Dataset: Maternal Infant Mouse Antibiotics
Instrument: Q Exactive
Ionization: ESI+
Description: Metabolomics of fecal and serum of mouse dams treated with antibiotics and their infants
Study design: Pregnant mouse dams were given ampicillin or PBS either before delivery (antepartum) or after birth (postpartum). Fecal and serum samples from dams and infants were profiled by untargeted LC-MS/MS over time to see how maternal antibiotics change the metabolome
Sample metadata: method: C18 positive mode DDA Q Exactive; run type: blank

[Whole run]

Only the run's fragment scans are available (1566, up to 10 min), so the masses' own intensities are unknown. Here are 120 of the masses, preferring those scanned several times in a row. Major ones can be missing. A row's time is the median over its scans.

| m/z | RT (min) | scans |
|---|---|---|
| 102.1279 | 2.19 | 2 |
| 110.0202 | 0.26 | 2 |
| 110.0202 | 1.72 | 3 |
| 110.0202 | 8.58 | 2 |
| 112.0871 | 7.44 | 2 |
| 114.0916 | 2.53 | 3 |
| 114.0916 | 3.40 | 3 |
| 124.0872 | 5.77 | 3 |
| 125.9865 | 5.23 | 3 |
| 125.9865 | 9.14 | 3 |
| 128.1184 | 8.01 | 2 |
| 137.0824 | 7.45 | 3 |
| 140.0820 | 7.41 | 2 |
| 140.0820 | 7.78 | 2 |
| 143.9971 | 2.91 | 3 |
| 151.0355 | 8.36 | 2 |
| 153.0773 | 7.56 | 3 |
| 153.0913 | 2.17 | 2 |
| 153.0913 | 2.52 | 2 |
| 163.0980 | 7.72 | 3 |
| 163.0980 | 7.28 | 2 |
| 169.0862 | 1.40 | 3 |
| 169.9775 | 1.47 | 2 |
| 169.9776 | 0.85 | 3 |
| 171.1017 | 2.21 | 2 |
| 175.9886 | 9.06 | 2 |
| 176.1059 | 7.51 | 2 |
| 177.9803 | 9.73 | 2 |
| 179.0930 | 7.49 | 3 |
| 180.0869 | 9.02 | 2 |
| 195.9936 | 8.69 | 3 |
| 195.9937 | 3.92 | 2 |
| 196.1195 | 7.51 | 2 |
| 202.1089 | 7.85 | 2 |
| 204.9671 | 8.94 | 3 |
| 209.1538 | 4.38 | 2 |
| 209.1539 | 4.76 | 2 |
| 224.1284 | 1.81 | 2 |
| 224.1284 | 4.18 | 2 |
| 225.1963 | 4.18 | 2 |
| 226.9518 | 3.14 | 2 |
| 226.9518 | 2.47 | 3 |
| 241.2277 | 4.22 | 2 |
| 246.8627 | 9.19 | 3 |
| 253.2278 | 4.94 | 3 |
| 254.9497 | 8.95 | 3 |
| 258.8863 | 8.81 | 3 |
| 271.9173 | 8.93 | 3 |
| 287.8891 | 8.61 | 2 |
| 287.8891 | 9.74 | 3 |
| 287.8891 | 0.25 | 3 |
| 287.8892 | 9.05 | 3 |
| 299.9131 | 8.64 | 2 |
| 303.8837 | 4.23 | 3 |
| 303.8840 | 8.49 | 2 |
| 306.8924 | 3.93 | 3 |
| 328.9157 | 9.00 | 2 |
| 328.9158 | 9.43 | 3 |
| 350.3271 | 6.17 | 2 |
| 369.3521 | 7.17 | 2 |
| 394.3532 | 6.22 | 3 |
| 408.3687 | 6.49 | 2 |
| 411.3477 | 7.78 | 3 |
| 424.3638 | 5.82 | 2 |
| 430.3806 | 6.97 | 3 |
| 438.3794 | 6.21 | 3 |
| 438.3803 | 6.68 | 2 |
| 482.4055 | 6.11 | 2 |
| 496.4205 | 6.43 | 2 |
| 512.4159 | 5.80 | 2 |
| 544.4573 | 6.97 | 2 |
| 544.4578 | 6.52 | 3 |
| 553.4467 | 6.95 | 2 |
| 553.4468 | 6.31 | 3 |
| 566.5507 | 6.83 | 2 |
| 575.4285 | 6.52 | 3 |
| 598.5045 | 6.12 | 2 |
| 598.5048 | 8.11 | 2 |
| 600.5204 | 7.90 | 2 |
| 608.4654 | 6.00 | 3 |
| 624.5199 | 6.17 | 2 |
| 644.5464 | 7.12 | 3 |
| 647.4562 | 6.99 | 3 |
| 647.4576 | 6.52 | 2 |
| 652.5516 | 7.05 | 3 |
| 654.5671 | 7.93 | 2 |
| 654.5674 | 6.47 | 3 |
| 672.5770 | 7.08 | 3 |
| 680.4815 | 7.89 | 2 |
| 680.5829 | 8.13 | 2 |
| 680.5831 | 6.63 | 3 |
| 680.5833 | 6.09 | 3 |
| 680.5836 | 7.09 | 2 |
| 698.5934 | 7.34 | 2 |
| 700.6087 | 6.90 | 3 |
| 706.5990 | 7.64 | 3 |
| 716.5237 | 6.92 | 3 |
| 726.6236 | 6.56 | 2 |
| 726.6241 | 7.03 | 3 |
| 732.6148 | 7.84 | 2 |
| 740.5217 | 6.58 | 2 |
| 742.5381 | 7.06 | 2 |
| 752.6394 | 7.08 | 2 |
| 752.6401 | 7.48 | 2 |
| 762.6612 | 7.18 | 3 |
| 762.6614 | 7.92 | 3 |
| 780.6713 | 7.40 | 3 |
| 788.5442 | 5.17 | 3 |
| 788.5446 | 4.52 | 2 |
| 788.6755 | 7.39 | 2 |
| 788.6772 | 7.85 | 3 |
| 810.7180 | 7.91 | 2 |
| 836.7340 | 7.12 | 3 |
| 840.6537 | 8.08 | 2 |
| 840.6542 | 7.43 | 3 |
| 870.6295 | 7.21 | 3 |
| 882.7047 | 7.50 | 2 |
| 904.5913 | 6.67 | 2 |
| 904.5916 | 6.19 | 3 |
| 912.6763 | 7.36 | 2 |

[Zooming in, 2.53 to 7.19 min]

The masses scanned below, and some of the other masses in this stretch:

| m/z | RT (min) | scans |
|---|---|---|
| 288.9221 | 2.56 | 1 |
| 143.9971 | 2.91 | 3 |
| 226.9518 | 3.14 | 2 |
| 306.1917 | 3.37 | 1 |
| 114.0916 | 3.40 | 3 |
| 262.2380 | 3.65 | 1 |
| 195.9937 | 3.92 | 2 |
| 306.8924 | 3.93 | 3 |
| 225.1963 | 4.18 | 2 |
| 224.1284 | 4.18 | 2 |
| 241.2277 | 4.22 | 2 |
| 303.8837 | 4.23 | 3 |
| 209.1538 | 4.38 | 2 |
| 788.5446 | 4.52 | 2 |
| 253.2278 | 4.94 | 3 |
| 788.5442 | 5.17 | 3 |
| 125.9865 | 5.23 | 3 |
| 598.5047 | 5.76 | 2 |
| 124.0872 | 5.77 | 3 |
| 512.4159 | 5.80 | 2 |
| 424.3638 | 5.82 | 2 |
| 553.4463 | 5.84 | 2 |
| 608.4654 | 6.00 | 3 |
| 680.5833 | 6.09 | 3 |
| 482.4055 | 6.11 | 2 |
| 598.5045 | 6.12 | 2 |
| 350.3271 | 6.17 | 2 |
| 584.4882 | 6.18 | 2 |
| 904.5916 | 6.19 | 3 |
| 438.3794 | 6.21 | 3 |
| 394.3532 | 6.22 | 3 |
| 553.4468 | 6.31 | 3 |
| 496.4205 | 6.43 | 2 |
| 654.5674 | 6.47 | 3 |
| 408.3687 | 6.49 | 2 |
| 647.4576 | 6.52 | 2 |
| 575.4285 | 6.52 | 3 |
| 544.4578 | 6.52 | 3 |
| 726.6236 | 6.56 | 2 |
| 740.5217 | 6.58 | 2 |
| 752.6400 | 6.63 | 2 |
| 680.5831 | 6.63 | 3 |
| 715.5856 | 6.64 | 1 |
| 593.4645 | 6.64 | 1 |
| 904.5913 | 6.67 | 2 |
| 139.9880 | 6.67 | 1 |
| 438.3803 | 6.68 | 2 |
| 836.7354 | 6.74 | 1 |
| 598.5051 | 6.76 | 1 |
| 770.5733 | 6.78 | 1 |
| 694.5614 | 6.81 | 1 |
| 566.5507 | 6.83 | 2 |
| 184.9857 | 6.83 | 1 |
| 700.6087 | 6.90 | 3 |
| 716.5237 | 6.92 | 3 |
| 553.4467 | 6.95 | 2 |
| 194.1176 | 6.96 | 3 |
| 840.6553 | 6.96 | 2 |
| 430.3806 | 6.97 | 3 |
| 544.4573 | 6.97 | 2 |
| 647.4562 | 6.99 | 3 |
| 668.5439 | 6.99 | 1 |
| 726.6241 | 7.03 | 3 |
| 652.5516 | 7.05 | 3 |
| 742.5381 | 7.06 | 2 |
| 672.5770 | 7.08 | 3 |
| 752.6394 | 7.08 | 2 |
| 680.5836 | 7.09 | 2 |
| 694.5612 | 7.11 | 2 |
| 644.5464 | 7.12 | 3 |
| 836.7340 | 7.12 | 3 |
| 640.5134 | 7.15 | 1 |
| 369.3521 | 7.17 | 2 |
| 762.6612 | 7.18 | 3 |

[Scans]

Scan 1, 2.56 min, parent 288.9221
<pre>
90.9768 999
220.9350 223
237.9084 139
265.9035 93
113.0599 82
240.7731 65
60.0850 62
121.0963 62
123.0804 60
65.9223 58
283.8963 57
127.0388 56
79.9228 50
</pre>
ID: Likely inorganic or metal-containing ion. Confidence 0.80.

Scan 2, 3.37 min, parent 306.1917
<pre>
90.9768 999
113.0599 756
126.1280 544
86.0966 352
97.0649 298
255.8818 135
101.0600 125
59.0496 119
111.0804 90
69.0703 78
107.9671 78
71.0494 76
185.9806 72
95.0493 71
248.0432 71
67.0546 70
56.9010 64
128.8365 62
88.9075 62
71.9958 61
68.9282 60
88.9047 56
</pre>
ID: Ion formula probably C14H28NO6+. Confidence 0.53.
Peak assignments: 113.0599 C6H9O2+; 111.0804 C7H11O+; 101.0600 C5H9O2+; 97.0649 C6H9O+; 95.0493 C6H7O+; 71.0494 C4H7O+; 69.0703 C5H9+; 67.0546 C5H7+; 59.0496 C3H7O+

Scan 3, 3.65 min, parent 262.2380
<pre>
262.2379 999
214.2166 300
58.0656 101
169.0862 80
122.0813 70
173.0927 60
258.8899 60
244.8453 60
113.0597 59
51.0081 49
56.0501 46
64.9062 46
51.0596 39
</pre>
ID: Ion C14H32NO3+, likely [M+H]+ of C14H31NO3; structure open. Confidence 0.76.
Peak assignments: 262.2379 precursor; 214.2166 C13H28NO+; 122.0813 C4H12NO3+; 113.0597 C6H9O2+; 58.0656 C3H8N+; 56.0501 C3H6N+

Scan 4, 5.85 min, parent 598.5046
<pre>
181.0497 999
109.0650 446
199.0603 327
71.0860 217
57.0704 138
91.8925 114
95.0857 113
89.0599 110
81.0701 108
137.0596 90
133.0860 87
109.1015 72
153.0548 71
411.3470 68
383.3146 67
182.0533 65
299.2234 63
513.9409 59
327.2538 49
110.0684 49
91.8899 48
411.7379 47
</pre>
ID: Ion formula probably C35H68NO6+. Confidence 0.59.
Peak assignments: 411.3470 C25H47O4+; 327.2538 C19H35O4+; 199.0603 C9H11O5+; 181.0497 C9H9O4+; 153.0548 C8H9O3+; 137.0596 C8H9O2+; 109.1015 C8H13+; 109.0650 C7H9O+; 95.0857 C7H11+; 81.0701 C6H9+; 71.0860 C5H11+; 57.0704 C4H9+

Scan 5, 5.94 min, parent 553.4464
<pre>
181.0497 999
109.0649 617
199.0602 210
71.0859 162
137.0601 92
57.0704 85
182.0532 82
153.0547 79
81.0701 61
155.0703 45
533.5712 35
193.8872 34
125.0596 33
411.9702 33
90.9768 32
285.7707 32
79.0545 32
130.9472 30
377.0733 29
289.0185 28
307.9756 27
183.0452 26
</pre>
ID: Ion C33H61O6+, likely [M+H]+ of C33H60O6; structure open. Confidence 0.72.
Ranked candidates for C33H60O6 [M+H]+: tris(2-ethylhexyl) cyclohexane-1,2,4-tricarboxylate, CCCCC(CC)COC(=O)C1CCC(C(=O)OCC(CC)CCCC)C(C(=O)OCC(CC)CCCC)C1 (0.07); trioctyl cyclohexane-1,2,4-tricarboxylate, CCCCCCCCOC(=O)C1CCC(C(=O)OCCCCCCCC)C(C(=O)OCCCCCCCC)C1 (0.04); tris(2-ethylhexyl) cyclohexane-1,2,3-tricarboxylate, CCCCC(CC)COC(=O)C1CCCC(C(=O)OCC(CC)CCCC)C1C(=O)OCC(CC)CCCC (0.04); tris(6-methylheptyl) cyclohexane-1,3,5-tricarboxylate, CC(C)CCCCCOC(=O)C1CC(C(=O)OCCCCCC(C)C)CC(C(=O)OCCCCCC(C)C)C1 (0.04); something else (0.81)
Peak assignments: 199.0602 C9H11O5+; 181.0497 C9H9O4+; 155.0703 C8H11O3+; 153.0547 C8H9O3+; 137.0601 C8H9O2+; 109.0649 C7H9O+; 81.0701 C6H9+; 71.0859 C5H11+; 57.0704 C4H9+

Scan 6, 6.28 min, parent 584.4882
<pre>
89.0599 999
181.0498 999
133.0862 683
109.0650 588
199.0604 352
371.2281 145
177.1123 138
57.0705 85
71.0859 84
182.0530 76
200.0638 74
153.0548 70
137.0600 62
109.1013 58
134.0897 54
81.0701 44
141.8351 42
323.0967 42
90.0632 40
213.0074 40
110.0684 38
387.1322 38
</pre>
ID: Ion formula probably C34H66NO6+. The call may need more than this one scan. Confidence 0.65.
Peak assignments: 199.0604 C9H11O5+; 181.0498 C9H9O4+; 153.0548 C8H9O3+; 137.0600 C8H9O2+; 109.1013 C8H13+; 109.0650 C7H9O+; 81.0701 C6H9+; 71.0859 C5H11+; 57.0705 C4H9+

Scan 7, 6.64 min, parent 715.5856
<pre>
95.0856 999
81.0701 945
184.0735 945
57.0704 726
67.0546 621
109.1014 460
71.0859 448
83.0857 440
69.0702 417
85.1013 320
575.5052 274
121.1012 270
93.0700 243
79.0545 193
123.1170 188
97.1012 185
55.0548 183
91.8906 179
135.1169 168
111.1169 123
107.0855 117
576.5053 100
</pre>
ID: Ranked ion formulas (unconfirmed): C43H80NaO6+ 0.13. Fragments with one fitting formula: 135.1169 C10H15+, 123.1170 C9H15+, 121.1012 C9H13+, 111.1169 C8H15+, 109.1014 C8H13+, 107.0855 C8H11+, 97.1012 C7H13+, 95.0856 C7H11+, 93.0700 C7H9+, 85.1013 C6H13+, 83.0857 C6H11+, 81.0701 C6H9+, 79.0545 C6H7+, 71.0859 C5H11+, 69.0702 C5H9+, 67.0546 C5H7+, 57.0704 C4H9+, 55.0548 C4H7+.

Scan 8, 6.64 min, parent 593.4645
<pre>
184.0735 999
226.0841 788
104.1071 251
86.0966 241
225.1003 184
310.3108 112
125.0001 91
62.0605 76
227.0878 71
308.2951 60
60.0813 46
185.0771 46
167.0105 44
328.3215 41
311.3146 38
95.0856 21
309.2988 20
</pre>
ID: Likely the lipid SM 26:0;O2 (C31H65N2O6P, [M+H]+). Confidence 0.90.
Peak assignments: 328.3215 C20H42NO2+; 310.3108 C20H40NO+; 308.2951 C20H38NO+; 226.0841 C7H17NO5P+; 225.1003 C7H18N2O4P+; 184.0735 C5H15NO4P+; 167.0105 C4H8O5P+; 125.0001 C2H6O4P+; 104.1071 C5H14NO+; 86.0966 C5H12N+; 62.0605 C2H8NO+; 60.0813 C3H10N+

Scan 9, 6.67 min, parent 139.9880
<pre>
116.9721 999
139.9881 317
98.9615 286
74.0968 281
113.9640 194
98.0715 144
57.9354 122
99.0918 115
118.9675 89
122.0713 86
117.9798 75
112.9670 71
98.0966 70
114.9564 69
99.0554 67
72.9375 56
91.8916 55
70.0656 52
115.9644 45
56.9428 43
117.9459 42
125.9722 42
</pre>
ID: Likely inorganic or metal-containing ion. Confidence 0.80.

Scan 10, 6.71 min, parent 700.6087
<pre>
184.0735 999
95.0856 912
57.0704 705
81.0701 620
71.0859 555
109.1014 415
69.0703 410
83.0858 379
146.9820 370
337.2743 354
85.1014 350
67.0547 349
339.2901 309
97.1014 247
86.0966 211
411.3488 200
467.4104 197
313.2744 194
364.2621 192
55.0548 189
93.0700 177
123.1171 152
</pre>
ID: Fragments with one fitting formula: 123.1171 C9H15+, 109.1014 C8H13+, 97.1014 C7H13+, 95.0856 C7H11+, 93.0700 C7H9+, 86.0966 C5H12N+, 85.1014 C6H13+, 83.0858 C6H11+, 81.0701 C6H9+, 71.0859 C5H11+, 69.0703 C5H9+, 67.0547 C5H7+, 57.0704 C4H9+, 55.0548 C4H7+.

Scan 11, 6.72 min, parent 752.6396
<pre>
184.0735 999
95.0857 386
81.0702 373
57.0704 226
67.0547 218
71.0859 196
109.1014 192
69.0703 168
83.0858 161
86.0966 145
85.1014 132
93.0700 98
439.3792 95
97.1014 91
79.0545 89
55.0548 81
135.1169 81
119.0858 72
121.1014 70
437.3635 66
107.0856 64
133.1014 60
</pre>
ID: Fragments with one fitting formula: 135.1169 C10H15+, 133.1014 C10H13+, 121.1014 C9H13+, 119.0858 C9H11+, 109.1014 C8H13+, 107.0856 C8H11+, 97.1014 C7H13+, 95.0857 C7H11+, 93.0700 C7H9+, 86.0966 C5H12N+, 85.1014 C6H13+, 83.0858 C6H11+, 81.0702 C6H9+, 79.0545 C6H7+, 71.0859 C5H11+, 69.0703 C5H9+, 67.0547 C5H7+, 57.0704 C4H9+.

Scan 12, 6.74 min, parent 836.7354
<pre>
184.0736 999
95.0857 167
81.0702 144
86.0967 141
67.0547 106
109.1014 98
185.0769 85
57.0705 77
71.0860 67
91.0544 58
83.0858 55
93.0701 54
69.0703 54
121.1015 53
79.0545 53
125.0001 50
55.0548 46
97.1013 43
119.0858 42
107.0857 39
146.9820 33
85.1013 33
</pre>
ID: Fragments with one fitting formula: 121.1015 C9H13+, 109.1014 C8H13+, 95.0857 C7H11+, 93.0701 C7H9+, 91.0544 C7H7+, 86.0967 C5H12N+, 83.0858 C6H11+, 81.0702 C6H9+, 79.0545 C6H7+, 71.0860 C5H11+, 69.0703 C5H9+, 67.0547 C5H7+.

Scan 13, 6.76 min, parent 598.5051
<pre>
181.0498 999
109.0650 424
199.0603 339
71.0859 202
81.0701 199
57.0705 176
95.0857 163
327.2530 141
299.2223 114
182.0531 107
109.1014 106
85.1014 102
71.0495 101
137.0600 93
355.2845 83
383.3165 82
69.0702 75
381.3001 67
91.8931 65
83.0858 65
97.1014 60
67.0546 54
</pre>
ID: Ion formula probably C35H68NO6+. Confidence 0.59.
Peak assignments: 383.3165 C23H43O4+; 381.3001 C23H41O4+; 355.2845 C21H39O4+; 327.2530 C19H35O4+; 299.2223 C17H31O4+; 199.0603 C9H11O5+; 181.0498 C9H9O4+; 137.0600 C8H9O2+; 109.1014 C8H13+; 109.0650 C7H9O+; 97.1014 C7H13+; 95.0857 C7H11+; 85.1014 C6H13+; 83.0858 C6H11+; 81.0701 C6H9+; 71.0859 C5H11+; 71.0495 C4H7O+; 69.0702 C5H9+; 67.0546 C5H7+; 57.0705 C4H9+

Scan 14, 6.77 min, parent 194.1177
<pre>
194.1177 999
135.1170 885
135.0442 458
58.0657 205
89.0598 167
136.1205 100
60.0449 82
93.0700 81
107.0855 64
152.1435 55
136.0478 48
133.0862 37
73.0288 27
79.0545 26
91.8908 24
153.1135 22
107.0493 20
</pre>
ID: Ion formula probably C11H16NO2+. Confidence 0.80.
Peak assignments: 194.1177 precursor; 135.1170 C10H15+; 135.0442 C8H7O2+; 107.0855 C8H11+; 93.0700 C7H9+; 60.0449 C2H6NO+; 58.0657 C3H8N+

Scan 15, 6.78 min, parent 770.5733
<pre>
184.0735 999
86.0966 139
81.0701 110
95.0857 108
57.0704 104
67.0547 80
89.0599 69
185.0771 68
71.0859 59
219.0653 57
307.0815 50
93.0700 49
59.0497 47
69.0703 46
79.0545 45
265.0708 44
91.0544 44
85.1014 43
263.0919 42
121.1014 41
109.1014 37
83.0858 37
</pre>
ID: Fragments with one fitting formula: 95.0857 C7H11+, 89.0599 C4H9O2+, 86.0966 C5H12N+, 81.0701 C6H9+, 71.0859 C5H11+, 67.0547 C5H7+, 57.0704 C4H9+.

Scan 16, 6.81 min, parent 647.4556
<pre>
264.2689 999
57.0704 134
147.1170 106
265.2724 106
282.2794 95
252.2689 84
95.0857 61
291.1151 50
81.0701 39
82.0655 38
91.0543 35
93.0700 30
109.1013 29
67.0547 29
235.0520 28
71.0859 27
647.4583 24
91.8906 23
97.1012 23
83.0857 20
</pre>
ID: Fragments with one fitting formula: 147.1170 C11H15+, 95.0857 C7H11+, 57.0704 C4H9+.

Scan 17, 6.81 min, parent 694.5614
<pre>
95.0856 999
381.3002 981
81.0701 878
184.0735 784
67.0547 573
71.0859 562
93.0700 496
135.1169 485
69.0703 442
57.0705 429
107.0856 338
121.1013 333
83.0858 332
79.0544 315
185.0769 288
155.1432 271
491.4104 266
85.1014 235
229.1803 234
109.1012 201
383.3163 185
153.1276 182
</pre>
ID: Ranked ion formulas (unconfirmed): C41H76NO7+ 0.54. The first would be C41H75NO7 as [M+H]+. Under C41H76NO7+: assigned product ions: 491.4104 C31H55O4+, 383.3163 C23H43O4+, 381.3002 C23H41O4+, 229.1803 C13H25O3+, 155.1432 C10H19O+, 153.1276 C10H17O+, 135.1169 C10H15+, 121.1013 C9H13+, 109.1012 C8H13+, 107.0856 C8H11+, 95.0856 C7H11+, 93.0700 C7H9+, 85.1014 C6H13+, 83.0858 C6H11+, 81.0701 C6H9+, 79.0544 C6H7+, 71.0859 C5H11+, 69.0703 C5H9+, 67.0547 C5H7+, 57.0705 C4H9+.

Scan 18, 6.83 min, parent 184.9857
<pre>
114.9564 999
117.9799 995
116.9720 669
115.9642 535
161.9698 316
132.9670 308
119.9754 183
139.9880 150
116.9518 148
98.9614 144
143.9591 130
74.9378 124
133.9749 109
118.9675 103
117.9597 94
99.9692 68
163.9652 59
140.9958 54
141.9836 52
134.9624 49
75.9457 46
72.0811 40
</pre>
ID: Likely inorganic or metal-containing ion. Confidence 0.80.

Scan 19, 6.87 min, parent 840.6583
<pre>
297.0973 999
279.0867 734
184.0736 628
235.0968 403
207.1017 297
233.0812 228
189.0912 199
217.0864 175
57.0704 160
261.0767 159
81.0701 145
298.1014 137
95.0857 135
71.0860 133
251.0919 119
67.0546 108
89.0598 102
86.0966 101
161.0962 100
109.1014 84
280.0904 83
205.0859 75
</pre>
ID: Fragments with one fitting formula: 109.1014 C8H13+, 95.0857 C7H11+, 89.0598 C4H9O2+, 86.0966 C5H12N+, 81.0701 C6H9+, 71.0860 C5H11+, 67.0546 C5H7+, 57.0704 C4H9+.

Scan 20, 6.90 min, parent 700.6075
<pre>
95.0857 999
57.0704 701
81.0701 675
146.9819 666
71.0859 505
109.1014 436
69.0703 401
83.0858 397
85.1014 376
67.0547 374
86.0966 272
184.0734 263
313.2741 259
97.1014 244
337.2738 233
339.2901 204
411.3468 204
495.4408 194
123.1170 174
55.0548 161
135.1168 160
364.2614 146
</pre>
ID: Ion formula probably C41H82NO7+. This scan alone may not settle the call. Confidence 0.66.
Peak assignments: 495.4408 C31H59O4+; 411.3468 C25H47O4+; 364.2614 C22H36O4+•; 339.2901 C21H39O3+; 337.2738 C21H37O3+; 313.2741 C19H37O3+; 135.1168 C10H15+; 123.1170 C9H15+; 109.1014 C8H13+; 97.1014 C7H13+; 95.0857 C7H11+; 85.1014 C6H13+; 83.0858 C6H11+; 81.0701 C6H9+; 71.0859 C5H11+; 69.0703 C5H9+; 67.0547 C5H7+; 57.0704 C4H9+; 55.0548 C4H7+

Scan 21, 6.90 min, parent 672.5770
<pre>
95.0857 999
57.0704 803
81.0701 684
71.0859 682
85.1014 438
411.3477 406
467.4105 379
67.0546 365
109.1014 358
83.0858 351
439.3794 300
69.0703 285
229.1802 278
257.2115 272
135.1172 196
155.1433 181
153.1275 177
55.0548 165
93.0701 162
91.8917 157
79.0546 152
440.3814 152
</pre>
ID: Ion formula probably C39H78NO7+.
Peak assignments: 467.4105 C29H55O4+; 439.3794 C27H51O4+; 411.3477 C25H47O4+; 257.2115 C15H29O3+; 229.1802 C13H25O3+; 155.1433 C10H19O+; 153.1275 C10H17O+; 135.1172 C10H15+; 109.1014 C8H13+; 95.0857 C7H11+; 93.0701 C7H9+; 85.1014 C6H13+; 83.0858 C6H11+; 81.0701 C6H9+; 79.0546 C6H7+; 71.0859 C5H11+; 69.0703 C5H9+; 67.0546 C5H7+; 57.0704 C4H9+; 55.0548 C4H7+

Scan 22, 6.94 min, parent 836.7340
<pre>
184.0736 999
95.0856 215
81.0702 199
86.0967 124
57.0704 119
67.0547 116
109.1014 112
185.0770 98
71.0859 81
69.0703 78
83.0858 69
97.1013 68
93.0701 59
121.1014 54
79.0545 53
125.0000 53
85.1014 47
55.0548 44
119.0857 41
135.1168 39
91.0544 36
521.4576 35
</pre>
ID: Fragments with one fitting formula: 121.1014 C9H13+, 109.1014 C8H13+, 97.1013 C7H13+, 95.0856 C7H11+, 93.0701 C7H9+, 86.0967 C5H12N+, 83.0858 C6H11+, 81.0702 C6H9+, 79.0545 C6H7+, 71.0859 C5H11+, 69.0703 C5H9+, 67.0547 C5H7+, 57.0704 C4H9+.

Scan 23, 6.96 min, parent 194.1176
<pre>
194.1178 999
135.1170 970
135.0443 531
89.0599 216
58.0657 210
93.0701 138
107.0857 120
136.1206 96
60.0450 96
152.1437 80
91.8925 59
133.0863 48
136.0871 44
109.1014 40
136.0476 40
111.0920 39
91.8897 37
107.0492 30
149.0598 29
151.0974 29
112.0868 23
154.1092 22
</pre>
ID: Ion formula probably C11H16NO2+. Confidence 0.80.
Peak assignments: 194.1178 precursor; 135.1170 C10H15+; 135.0443 C8H7O2+; 109.1014 C8H13+; 107.0857 C8H11+; 93.0701 C7H9+; 60.0450 C2H6NO+; 58.0657 C3H8N+

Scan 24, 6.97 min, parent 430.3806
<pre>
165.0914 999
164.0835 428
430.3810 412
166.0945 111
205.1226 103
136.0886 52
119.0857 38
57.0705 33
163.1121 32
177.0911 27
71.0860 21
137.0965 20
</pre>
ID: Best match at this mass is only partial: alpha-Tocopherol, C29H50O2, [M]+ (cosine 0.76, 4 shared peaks). Fragments with one fitting formula: 165.0914 C10H13O2+.

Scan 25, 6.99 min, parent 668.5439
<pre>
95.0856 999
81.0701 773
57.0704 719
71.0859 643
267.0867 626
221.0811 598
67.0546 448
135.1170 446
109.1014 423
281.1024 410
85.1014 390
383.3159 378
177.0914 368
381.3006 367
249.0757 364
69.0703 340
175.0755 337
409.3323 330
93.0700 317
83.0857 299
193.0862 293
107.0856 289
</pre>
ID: Fragments with one fitting formula: 135.1170 C10H15+, 109.1014 C8H13+, 107.0856 C8H11+, 95.0856 C7H11+, 93.0700 C7H9+, 85.1014 C6H13+, 83.0857 C6H11+, 81.0701 C6H9+, 71.0859 C5H11+, 69.0703 C5H9+, 67.0546 C5H7+, 57.0704 C4H9+.

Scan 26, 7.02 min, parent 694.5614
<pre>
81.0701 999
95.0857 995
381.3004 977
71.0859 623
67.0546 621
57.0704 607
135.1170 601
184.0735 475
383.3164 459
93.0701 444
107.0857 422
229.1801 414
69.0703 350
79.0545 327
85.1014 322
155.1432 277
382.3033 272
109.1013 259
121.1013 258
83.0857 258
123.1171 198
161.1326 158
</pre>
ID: Ranked ion formulas (unconfirmed): C41H76NO7+ 0.60. The first would be C41H75NO7 as [M+H]+. Under C41H76NO7+: peaks explained: 383.3164 C23H43O4+, 381.3004 C23H41O4+, 229.1801 C13H25O3+, 161.1326 C12H17+, 155.1432 C10H19O+, 135.1170 C10H15+, 123.1171 C9H15+, 121.1013 C9H13+, 109.1013 C8H13+, 107.0857 C8H11+, 95.0857 C7H11+, 93.0701 C7H9+, 85.1014 C6H13+, 83.0857 C6H11+, 81.0701 C6H9+, 79.0545 C6H7+, 71.0859 C5H11+, 69.0703 C5H9+, 67.0546 C5H7+, 57.0704 C4H9+.

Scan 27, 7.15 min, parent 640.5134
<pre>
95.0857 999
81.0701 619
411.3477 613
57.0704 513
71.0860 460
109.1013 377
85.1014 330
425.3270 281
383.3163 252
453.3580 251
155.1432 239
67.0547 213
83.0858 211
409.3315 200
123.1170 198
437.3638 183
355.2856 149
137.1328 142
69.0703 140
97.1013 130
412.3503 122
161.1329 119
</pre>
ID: Fragments with one fitting formula: 161.1329 C12H17+, 155.1432 C10H19O+, 137.1328 C10H17+, 123.1170 C9H15+, 109.1013 C8H13+, 97.1013 C7H13+, 95.0857 C7H11+, 85.1014 C6H13+, 83.0858 C6H11+, 81.0701 C6H9+, 71.0860 C5H11+, 69.0703 C5H9+, 67.0547 C5H7+.

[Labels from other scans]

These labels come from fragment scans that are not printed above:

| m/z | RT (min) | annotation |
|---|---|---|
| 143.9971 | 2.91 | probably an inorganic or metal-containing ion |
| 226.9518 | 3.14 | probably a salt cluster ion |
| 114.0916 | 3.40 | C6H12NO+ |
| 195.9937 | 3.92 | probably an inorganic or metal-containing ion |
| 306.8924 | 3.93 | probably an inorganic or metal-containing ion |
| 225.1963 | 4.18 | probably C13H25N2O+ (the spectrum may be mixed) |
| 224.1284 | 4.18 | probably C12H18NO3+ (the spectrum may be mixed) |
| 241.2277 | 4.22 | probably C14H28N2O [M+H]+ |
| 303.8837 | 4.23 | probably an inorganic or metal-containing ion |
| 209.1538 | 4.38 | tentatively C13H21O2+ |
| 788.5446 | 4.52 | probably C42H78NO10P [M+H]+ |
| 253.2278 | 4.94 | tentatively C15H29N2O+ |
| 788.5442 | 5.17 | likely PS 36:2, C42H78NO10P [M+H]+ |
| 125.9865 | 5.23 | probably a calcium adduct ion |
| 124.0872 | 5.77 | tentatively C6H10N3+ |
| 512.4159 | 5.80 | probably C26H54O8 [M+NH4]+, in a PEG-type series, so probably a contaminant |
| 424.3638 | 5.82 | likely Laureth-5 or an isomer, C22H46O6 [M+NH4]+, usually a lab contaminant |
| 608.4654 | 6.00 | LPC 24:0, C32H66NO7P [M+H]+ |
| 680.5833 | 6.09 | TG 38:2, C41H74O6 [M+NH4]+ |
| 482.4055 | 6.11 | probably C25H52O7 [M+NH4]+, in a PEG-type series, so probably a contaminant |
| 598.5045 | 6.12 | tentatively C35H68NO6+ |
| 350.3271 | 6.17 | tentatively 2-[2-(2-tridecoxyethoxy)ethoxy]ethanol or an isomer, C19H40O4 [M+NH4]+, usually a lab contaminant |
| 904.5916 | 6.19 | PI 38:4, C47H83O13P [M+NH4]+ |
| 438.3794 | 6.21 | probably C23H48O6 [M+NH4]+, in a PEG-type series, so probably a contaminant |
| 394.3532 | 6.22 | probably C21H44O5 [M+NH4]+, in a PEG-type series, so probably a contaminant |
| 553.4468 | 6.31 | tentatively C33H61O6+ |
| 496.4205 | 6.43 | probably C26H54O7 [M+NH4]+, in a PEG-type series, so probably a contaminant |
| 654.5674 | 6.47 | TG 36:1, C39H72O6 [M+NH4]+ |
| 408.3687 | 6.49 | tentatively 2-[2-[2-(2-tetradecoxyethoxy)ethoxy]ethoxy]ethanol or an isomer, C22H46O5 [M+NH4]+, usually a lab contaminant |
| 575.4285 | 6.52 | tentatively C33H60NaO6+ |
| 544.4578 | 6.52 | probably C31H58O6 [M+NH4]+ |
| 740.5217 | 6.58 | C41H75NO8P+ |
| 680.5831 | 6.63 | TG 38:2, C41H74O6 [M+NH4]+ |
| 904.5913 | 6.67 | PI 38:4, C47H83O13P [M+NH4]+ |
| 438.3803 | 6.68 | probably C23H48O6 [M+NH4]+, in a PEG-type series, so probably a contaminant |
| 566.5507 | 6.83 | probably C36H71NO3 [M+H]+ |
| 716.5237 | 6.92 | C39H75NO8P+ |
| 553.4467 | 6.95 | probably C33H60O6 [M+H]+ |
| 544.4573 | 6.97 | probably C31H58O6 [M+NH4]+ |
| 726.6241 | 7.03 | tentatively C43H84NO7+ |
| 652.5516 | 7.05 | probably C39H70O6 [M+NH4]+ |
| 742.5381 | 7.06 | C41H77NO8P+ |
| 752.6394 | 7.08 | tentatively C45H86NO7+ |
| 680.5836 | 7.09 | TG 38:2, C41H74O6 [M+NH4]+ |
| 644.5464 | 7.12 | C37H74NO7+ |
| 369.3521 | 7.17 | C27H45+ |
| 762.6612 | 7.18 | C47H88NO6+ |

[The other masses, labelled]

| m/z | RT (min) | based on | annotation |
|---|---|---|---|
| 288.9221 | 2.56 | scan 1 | probably an inorganic or metal-containing ion |
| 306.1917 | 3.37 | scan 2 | tentatively C14H28NO6+ |
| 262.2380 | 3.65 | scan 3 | probably C14H31NO3 [M+H]+ |
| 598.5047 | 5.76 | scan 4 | tentatively C35H68NO6+ |
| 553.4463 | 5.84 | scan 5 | probably C33H60O6 [M+H]+ |
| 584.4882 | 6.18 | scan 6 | tentatively C34H66NO6+ |
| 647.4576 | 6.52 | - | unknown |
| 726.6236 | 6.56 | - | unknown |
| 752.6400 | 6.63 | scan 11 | unknown |
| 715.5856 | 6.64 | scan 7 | unknown |
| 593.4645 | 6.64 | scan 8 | likely SM 26:0;O2, C31H65N2O6P [M+H]+ |
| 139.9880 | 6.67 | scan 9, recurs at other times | probably an inorganic or metal-containing ion (perhaps background, or a peak's tail) |
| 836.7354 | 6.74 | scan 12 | unknown |
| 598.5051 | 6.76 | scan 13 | tentatively C35H68NO6+ |
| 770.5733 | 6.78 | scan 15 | unknown |
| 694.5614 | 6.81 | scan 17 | unknown |
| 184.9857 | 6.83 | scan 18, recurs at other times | probably an inorganic or metal-containing ion (perhaps background, or a peak's tail) |
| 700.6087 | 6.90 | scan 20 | tentatively C41H82NO7+ |
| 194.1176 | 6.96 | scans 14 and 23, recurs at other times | tentatively C11H16NO2+ (perhaps background, or a peak's tail) |
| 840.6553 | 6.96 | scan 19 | unknown |
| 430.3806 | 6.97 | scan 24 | unknown |
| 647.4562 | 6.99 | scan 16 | unknown |
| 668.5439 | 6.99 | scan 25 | unknown |
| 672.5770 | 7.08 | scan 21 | tentatively C39H78NO7+ |
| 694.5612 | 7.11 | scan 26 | unknown |
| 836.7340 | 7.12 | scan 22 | unknown |
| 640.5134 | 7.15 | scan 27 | unknown |